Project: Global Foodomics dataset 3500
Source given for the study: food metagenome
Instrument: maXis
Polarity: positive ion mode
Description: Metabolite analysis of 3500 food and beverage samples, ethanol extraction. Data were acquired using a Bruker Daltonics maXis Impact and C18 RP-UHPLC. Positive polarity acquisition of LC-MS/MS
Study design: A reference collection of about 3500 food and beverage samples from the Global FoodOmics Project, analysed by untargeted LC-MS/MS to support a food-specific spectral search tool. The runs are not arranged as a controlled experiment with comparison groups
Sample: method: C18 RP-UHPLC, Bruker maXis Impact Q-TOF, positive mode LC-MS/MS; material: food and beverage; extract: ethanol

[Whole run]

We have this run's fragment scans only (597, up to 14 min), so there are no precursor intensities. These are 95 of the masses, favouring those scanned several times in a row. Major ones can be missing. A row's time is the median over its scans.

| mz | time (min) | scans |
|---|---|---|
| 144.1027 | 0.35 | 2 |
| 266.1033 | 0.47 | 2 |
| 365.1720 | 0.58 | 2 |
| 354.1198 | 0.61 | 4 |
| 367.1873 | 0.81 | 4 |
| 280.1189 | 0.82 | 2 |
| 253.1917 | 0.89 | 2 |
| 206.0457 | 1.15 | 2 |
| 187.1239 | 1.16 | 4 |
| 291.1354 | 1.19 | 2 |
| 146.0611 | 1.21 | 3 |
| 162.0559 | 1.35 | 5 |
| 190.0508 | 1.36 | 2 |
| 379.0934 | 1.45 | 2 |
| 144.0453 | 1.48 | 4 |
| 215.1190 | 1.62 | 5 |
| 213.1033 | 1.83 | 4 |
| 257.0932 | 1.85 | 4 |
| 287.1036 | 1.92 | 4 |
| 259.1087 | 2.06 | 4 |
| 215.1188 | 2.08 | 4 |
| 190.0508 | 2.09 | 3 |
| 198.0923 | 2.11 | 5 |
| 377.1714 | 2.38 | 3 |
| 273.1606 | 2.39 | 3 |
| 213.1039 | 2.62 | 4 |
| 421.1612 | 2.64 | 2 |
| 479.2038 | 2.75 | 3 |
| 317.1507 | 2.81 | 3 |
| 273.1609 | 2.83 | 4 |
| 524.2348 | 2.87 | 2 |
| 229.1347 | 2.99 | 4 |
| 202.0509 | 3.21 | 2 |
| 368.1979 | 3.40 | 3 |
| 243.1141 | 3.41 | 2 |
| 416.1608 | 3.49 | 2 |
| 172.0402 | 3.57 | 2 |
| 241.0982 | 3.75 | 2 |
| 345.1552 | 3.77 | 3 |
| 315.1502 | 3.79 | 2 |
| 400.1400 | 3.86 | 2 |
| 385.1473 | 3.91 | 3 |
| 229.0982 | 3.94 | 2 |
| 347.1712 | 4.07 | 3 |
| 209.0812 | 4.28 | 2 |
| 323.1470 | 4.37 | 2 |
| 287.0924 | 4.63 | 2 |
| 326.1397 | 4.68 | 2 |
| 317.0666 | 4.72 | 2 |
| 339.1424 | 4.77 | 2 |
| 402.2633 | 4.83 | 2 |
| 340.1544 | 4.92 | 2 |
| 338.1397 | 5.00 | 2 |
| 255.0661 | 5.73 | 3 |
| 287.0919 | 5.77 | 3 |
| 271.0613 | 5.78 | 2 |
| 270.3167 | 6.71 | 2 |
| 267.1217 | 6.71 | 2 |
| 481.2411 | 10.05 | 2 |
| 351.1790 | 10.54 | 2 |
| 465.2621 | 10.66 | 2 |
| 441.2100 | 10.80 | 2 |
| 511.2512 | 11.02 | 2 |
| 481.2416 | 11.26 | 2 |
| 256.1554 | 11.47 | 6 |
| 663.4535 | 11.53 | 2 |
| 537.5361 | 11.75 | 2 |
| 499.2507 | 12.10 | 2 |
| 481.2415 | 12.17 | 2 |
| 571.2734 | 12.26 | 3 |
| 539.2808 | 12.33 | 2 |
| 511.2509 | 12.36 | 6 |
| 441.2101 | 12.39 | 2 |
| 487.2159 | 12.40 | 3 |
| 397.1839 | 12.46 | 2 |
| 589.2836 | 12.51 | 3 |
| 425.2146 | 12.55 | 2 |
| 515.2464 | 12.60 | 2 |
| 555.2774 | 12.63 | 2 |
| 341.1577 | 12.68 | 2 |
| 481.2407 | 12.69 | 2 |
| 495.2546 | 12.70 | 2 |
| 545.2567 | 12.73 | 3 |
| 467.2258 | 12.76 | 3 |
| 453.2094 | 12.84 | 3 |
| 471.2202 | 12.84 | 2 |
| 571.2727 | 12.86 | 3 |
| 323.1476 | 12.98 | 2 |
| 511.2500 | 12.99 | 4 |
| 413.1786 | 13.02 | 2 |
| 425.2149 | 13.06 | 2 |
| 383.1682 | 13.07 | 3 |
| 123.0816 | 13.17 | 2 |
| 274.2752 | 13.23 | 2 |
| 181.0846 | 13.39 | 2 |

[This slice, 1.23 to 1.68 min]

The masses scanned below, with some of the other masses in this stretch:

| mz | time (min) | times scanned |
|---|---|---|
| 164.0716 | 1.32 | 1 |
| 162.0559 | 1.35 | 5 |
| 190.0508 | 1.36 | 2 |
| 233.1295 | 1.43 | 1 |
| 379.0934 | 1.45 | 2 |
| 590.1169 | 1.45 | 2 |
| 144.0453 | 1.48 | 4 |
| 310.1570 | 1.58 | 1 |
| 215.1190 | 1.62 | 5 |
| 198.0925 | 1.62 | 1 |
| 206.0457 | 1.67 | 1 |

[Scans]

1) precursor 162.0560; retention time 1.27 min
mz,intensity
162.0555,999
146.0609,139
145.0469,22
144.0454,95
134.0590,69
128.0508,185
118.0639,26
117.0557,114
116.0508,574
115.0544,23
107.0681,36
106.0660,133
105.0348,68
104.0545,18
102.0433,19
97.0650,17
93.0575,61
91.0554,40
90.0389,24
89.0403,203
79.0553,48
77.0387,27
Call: Likely formula C9H7NO2 ([M+H]+, ion C9H8NO2+). Estimated probability 0.95.
Assigned peaks: m/z 77.0387 C6H5+ (loss of C3H3NO2); m/z 79.0553 C6H7+ (loss of C3HNO2); m/z 91.0554 C7H7+ (loss of C2HNO2); m/z 93.0575 C6H7N+•; m/z 105.0348 C7H5O+ (loss of C2H3NO); m/z 106.0660 C7H8N+ (loss of C2O2); m/z 116.0508 C8H6N+ (loss of CH2O2); m/z 144.0454 C9H6NO+ (loss of H2O); m/z 162.0555 C9H8NO2+ (precursor)

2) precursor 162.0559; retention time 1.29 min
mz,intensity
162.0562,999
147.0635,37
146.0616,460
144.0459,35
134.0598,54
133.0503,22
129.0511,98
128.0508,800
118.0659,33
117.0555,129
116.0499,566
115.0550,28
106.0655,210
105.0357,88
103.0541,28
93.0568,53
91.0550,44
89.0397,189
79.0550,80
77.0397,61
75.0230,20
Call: Composition C9H8NO2+; not identified further. Possibly formed in the source.

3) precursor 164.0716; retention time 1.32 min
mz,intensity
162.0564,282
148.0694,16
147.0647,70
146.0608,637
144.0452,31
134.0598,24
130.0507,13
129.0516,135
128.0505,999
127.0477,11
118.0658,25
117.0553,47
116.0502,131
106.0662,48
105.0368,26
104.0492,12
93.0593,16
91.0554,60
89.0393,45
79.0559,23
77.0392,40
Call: Likely formula C9H9NO2 ([M+H]+, ion C9H10NO2+). Estimated probability 0.96.
Assigned peaks: m/z 89.0393 C7H5+ (loss of C2H5NO2); m/z 91.0554 C7H7+ (loss of C2H3NO2); m/z 106.0662 C7H8N+ (loss of C2H2O2); m/z 116.0502 C8H6N+ (loss of CH4O2); m/z 128.0505 C9H6N+ (loss of 2 H2O); m/z 146.0608 C9H8NO+ (loss of H2O)
Structure candidates for C9H9NO2 [M+H]+, most likely first: 3-hydroxy-3-methyloxindole, CC1(O)C(=O)Nc2ccccc21 0.35; 2,3-dihydroindole-1-carboxylic acid, O=C(O)N1CCc2ccccc21 0.05; 4-methyl-1,4-dihydro-3,1-benzoxazin-2-one, CC1OC(=O)Nc2ccccc21 0.04; something else 0.56

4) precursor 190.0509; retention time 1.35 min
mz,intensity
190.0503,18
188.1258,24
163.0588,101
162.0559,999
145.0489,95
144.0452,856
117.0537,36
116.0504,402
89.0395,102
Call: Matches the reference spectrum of Kynurenic acid. Formula C10H7NO3, ion [M+H]+, structure O=C(O)c1cc(O)c2ccccc2n1.
Assigned peaks: m/z 89.0395 C7H5+; m/z 116.0504 C8H6N+ (loss of C2H2O3); m/z 144.0452 C9H6NO+ (loss of CH2O2); m/z 162.0559 C9H8NO2+ (loss of CO); m/z 190.0503 C10H8NO3+ (precursor)

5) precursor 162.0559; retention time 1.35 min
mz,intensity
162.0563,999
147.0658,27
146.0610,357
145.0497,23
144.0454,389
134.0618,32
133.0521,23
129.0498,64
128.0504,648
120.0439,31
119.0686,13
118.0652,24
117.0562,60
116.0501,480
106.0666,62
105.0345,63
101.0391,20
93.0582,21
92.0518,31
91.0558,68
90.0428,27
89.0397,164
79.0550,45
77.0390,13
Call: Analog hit: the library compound | O=C(O)c1c[nH]c(=O)c2ccccc12 | [M+H]+ | delta -27.9949 | -CO. That gives C9H7NO2 ([M+H]+). The scaffold is a hypothesis.
Assigned peaks: m/z 77.0390 C6H5+ (loss of C3H3NO2); m/z 79.0550 C6H7+ (loss of C3HNO2); m/z 89.0397 C7H5+ (loss of C2H3NO2); m/z 91.0558 C7H7+ (loss of C2HNO2); m/z 101.0391 C8H5+ (loss of CH3NO2); m/z 106.0666 C7H8N+ (loss of C2O2); m/z 116.0501 C8H6N+ (loss of CH2O2); m/z 118.0652 C8H8N+ (loss of CO2); m/z 134.0618 C8H8NO+ (loss of CO); m/z 144.0454 C9H6NO+ (loss of H2O); m/z 162.0563 C9H8NO2+ (precursor)

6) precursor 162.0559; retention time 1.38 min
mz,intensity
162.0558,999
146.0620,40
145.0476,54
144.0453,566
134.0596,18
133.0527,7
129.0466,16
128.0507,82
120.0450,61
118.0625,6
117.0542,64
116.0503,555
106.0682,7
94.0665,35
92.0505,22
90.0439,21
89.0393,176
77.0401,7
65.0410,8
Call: Composition C9H8NO2+; not identified further. Estimated probability 1.00. Likely class: Quinolines and derivatives.
Assigned peaks: m/z 89.0393 C7H5+ (loss of C2H3NO2); m/z 116.0503 C8H6N+ (loss of CH2O2); m/z 120.0450 C7H6NO+ (loss of C2H2O); m/z 144.0453 C9H6NO+ (loss of H2O); m/z 162.0558 C9H8NO2+ (precursor)

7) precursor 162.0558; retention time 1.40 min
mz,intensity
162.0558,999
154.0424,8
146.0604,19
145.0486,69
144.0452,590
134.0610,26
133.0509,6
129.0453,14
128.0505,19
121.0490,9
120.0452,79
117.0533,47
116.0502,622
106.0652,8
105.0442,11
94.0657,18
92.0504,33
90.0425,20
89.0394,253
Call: Composition C9H8NO2+; not identified further. Possibly formed in the source. Estimated probability 1.00.
Assigned peaks: m/z 89.0394 C7H5+ (loss of C2H3NO2); m/z 92.0504 C6H6N+ (loss of C3H2O2); m/z 116.0502 C8H6N+ (loss of CH2O2); m/z 120.0452 C7H6NO+ (loss of C2H2O); m/z 134.0610 C8H8NO+ (loss of CO); m/z 144.0452 C9H6NO+ (loss of H2O); m/z 162.0558 C9H8NO2+ (precursor)

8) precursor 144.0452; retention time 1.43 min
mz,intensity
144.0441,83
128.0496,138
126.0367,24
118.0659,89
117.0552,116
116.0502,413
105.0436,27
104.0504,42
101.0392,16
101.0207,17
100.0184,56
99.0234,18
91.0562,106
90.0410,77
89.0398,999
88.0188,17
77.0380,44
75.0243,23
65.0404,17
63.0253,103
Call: Composition C9H6NO+; not identified further. Possibly formed in the source. Estimated probability 1.00.
Assigned peaks: m/z 77.0380 C6H5+ (loss of C3HNO); m/z 89.0398 C7H5+ (loss of C2HNO); m/z 116.0502 C8H6N+ (loss of CO); m/z 144.0441 C9H6NO+ (precursor)

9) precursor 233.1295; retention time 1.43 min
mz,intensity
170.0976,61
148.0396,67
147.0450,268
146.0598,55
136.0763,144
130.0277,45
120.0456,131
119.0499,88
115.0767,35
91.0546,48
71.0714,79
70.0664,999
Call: Likely formula C13H16N2O2 ([M+H]+, ion C13H17N2O2+). Estimated probability 0.87.
Assigned peaks: m/z 70.0664 C4H8N+; m/z 91.0546 C7H7+; m/z 119.0499 C8H7O+; m/z 120.0456 C7H6NO+; m/z 136.0763 C8H10NO+ (loss of C5H7NO); m/z 147.0450 C9H7O2+ (loss of C4H10N2); m/z 148.0396 C8H6NO2+ (loss of C5H11N); m/z 170.0976 C12H12N+ (loss of CH5NO2)

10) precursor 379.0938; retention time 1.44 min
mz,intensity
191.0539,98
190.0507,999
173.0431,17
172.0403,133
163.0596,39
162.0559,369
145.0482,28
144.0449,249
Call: [2M+H]+ of C10H7NO3, probably Kynurenic acid, O=C(O)c1cc(=O)c2ccccc2[nH]1. This ion alone may not settle the call. Estimated probability 0.70.
Assigned peaks: m/z 144.0449 C9H6NO+; m/z 162.0559 C9H8NO2+; m/z 172.0403 C10H6NO2+; m/z 190.0507 C10H8NO3+

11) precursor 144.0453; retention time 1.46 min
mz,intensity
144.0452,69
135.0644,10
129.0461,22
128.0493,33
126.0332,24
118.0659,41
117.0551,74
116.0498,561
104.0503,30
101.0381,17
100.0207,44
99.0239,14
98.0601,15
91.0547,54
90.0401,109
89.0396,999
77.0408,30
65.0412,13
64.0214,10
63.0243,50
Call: Composition C9H6NO+; not identified further. Estimated probability 1.00.
Assigned peaks: m/z 63.0243 C5H3+ (loss of C4H3NO); m/z 89.0396 C7H5+ (loss of C2HNO); m/z 116.0498 C8H6N+ (loss of CO); m/z 144.0452 C9H6NO+ (precursor)
Structure candidates, most likely first: Indole-2-carboxylic acid, O=C(O)c1cc2ccccc2[nH]1 as [M+H-H2O]+ 0.06; O=c1c2[nH]c3ccccc3c12 as [M+H]+ (in silico) 0.04; something else 0.90

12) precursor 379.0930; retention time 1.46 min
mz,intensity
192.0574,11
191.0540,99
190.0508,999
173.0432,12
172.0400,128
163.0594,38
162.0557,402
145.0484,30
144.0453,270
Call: [2M+H]+ of C10H7NO3; best candidate, uncertain: Kynurenic acid, O=C(O)c1cc(=O)c2ccccc2[nH]1. This ion alone may not settle the call. Estimated probability 0.59.
Assigned peaks: m/z 144.0453 C9H6NO+; m/z 162.0557 C9H8NO2+; m/z 172.0400 C10H6NO2+; m/z 190.0508 C10H8NO3+

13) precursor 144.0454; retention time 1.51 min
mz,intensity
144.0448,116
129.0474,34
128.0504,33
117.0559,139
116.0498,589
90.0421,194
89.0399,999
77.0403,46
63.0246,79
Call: Composition C9H6NO+; not identified further. Estimated probability 1.00.
Assigned peaks: m/z 89.0399 C7H5+ (loss of C2HNO); m/z 116.0498 C8H6N+ (loss of CO); m/z 144.0448 C9H6NO+ (precursor)
Structure candidates, most likely first: Indole-2-carboxylic acid, O=C(O)c1cc2ccccc2[nH]1 as [M+H-H2O]+ 0.06; O=c1c2[nH]c3ccccc3c12 as [M+H]+ (in silico) 0.04; something else 0.90

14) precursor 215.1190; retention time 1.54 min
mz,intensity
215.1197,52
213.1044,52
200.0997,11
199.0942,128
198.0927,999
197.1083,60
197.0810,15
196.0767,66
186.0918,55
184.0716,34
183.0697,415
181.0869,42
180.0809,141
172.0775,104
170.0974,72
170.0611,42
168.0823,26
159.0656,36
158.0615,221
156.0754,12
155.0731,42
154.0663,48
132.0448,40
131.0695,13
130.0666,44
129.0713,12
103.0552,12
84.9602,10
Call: Likely formula C13H14N2O ([M+H]+, ion C13H15N2O+). Estimated probability 0.99.
Assigned peaks: m/z 130.0666 C9H8N+ (loss of C4H7NO); m/z 154.0663 C11H8N+ (loss of C2H7NO); m/z 158.0615 C10H8NO+ (loss of C3H7N); m/z 170.0611 C11H8NO+ (loss of C2H7N); m/z 170.0974 C12H12N+ (loss of CH3NO); m/z 172.0775 C11H10NO+ (loss of C2H5N); m/z 180.0809 C13H10N+ (loss of H2O + NH3); m/z 183.0697 C12H9NO+•; m/z 186.0918 C12H12NO+ (loss of CH3N); m/z 197.1083 C13H13N2+ (loss of H2O); m/z 198.0927 C13H12NO+ (loss of NH3); m/z 215.1197 C13H15N2O+ (precursor)
Structure candidates for C13H14N2O [M+H]+, most likely first: 3-pyrrolidin-3-yl-1H-quinolin-2-one, O=c1[nH]c2ccccc2cc1C1CCNC1 0.21; 3-pyrrolidin-2-yl-1H-quinolin-2-one, O=c1[nH]c2ccccc2cc1C1CCCN1 0.08; something else 0.71

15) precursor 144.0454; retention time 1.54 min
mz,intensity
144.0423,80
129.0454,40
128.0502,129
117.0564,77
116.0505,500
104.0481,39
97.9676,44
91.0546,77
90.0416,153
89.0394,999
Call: Composition C9H6NO+; not identified further. Estimated probability 1.00.
Assigned peaks: m/z 89.0394 C7H5+ (loss of C2HNO); m/z 116.0505 C8H6N+ (loss of CO)
Structure candidates, most likely first: Indole-2-carboxylic acid, O=C(O)c1cc2ccccc2[nH]1 as [M+H-H2O]+ 0.06; O=c1c2[nH]c3ccccc3c12 as [M+H]+ (in silico) 0.04; something else 0.90

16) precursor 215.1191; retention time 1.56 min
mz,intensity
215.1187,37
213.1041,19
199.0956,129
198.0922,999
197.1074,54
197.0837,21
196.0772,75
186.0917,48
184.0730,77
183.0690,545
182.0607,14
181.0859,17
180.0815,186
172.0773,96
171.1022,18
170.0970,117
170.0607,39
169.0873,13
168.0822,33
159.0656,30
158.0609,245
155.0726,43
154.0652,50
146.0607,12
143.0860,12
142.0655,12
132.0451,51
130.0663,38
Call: Level 3: related to the [M+H]+ ion of Huperzine A, CC=C1C2C=C(C)CC1(N)c1ccc(=O)[nH]c1C2, with -C2H4 (-28.0313 Da). Ion C13H15N2O+, neutral C13H14N2O. The scaffold is a hypothesis.
Assigned peaks: m/z 132.0451 C8H6NO+ (loss of C5H9N); m/z 142.0655 C10H8N+ (loss of C3H7NO); m/z 146.0607 C9H8NO+ (loss of C4H7N); m/z 154.0652 C11H8N+ (loss of C2H7NO); m/z 158.0609 C10H8NO+ (loss of C3H7N); m/z 168.0822 C12H10N+ (loss of CH5NO); m/z 170.0607 C11H8NO+ (loss of C2H7N); m/z 170.0970 C12H12N+ (loss of CH3NO); m/z 172.0773 C11H10NO+ (loss of C2H5N); m/z 180.0815 C13H10N+ (loss of H2O + NH3); m/z 183.0690 C12H9NO+•; m/z 186.0917 C12H12NO+ (loss of CH3N); m/z 198.0922 C13H12NO+ (loss of NH3); m/z 215.1187 C13H15N2O+ (precursor)

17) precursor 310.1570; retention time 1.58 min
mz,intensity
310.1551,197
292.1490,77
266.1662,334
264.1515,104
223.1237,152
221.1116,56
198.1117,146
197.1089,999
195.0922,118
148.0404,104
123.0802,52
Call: Precursor loses CO2 to 266.1662, CH2O2 to 264.1515. Formula candidates: C18H20N3O2+ 0.87. Top candidate: [M+H]+ of C18H19N3O2. Under C18H20N3O2+: assigned ions: 266.1662 C17H20N3+, 264.1515 C17H18N3+, 223.1237 C15H15N2+, 197.1089 C13H13N2+, 195.0922 C13H11N2+, 148.0404 C8H6NO2+.

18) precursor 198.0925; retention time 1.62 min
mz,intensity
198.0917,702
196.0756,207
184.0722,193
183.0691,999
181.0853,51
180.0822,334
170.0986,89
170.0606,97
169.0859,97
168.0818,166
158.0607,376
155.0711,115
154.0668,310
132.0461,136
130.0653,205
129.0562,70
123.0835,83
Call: Elutes with scan 14, and the two masses fit one molecule, C13H14N2O, as [M+H]+ there and [M+H-NH3]+ here. So this ion is probably C13H12NO+.
Assigned peaks: m/z 130.0653 C9H8N+ (loss of C4H4O); m/z 132.0461 C8H6NO+ (loss of C5H6); m/z 154.0668 C11H8N+ (loss of C2H4O); m/z 158.0607 C10H8NO+ (loss of C3H4); m/z 168.0818 C12H10N+ (loss of CH2O); m/z 170.0606 C11H8NO+ (loss of C2H4); m/z 170.0986 C12H12N+ (loss of CO); m/z 180.0822 C13H10N+ (loss of H2O); m/z 183.0691 C12H9NO+•; m/z 198.0917 C13H12NO+ (precursor)

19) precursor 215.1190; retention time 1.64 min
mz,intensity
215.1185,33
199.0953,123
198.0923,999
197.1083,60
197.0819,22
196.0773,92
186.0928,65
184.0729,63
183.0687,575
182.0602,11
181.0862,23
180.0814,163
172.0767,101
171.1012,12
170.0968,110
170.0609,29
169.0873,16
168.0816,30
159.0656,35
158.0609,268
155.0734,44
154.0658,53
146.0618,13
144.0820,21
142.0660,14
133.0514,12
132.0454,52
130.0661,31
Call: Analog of Huperzine A (CC=C1C2C=C(C)CC1(N)c1ccc(=O)[nH]c1C2); mass difference -28.0313, -C2H4. That gives C13H14N2O ([M+H]+). The scaffold is a hypothesis.
Assigned peaks: m/z 132.0454 C8H6NO+ (loss of C5H9N); m/z 142.0660 C10H8N+ (loss of C3H7NO); m/z 144.0820 C10H10N+ (loss of C3H5NO); m/z 146.0618 C9H8NO+ (loss of C4H7N); m/z 154.0658 C11H8N+ (loss of C2H7NO); m/z 158.0609 C10H8NO+ (loss of C3H7N); m/z 168.0816 C12H10N+ (loss of CH5NO); m/z 170.0609 C11H8NO+ (loss of C2H7N); m/z 170.0968 C12H12N+ (loss of CH3NO); m/z 172.0767 C11H10NO+ (loss of C2H5N); m/z 180.0814 C13H10N+ (loss of H2O + NH3); m/z 183.0687 C12H9NO+•; m/z 186.0928 C12H12NO+ (loss of CH3N); m/z 198.0923 C13H12NO+ (loss of NH3); m/z 215.1185 C13H15N2O+ (precursor)

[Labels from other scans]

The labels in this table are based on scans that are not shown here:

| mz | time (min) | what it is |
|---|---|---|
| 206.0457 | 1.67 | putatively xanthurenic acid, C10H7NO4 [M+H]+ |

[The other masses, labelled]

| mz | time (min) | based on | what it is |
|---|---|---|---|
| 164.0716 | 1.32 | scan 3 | probably C9H9NO2 [M+H]+ |
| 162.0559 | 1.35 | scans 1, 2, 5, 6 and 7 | probably C9H7NO2 [M+H]+ |
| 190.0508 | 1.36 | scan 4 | putatively Kynurenic acid, C10H7NO3 [M+H]+ |
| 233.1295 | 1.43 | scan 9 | probably C13H16N2O2 [M+H]+ |
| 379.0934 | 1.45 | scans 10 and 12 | likely Kynurenic acid, C10H7NO3 [2M+H]+ |
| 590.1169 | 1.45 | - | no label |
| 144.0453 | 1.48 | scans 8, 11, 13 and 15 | C9H6NO+ |
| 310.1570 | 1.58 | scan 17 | no label |
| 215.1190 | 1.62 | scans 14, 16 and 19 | probably C13H14N2O [M+H]+ |
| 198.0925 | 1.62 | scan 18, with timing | probably [M+H-NH3]+ of the molecule that gives 215.1190 (C13H14N2O) |

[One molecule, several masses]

- At 1.62 min, 2 masses probably come from one molecule, C13H14N2O: 215.1190 [M+H]+ and 198.0925 [M+H-NH3]+.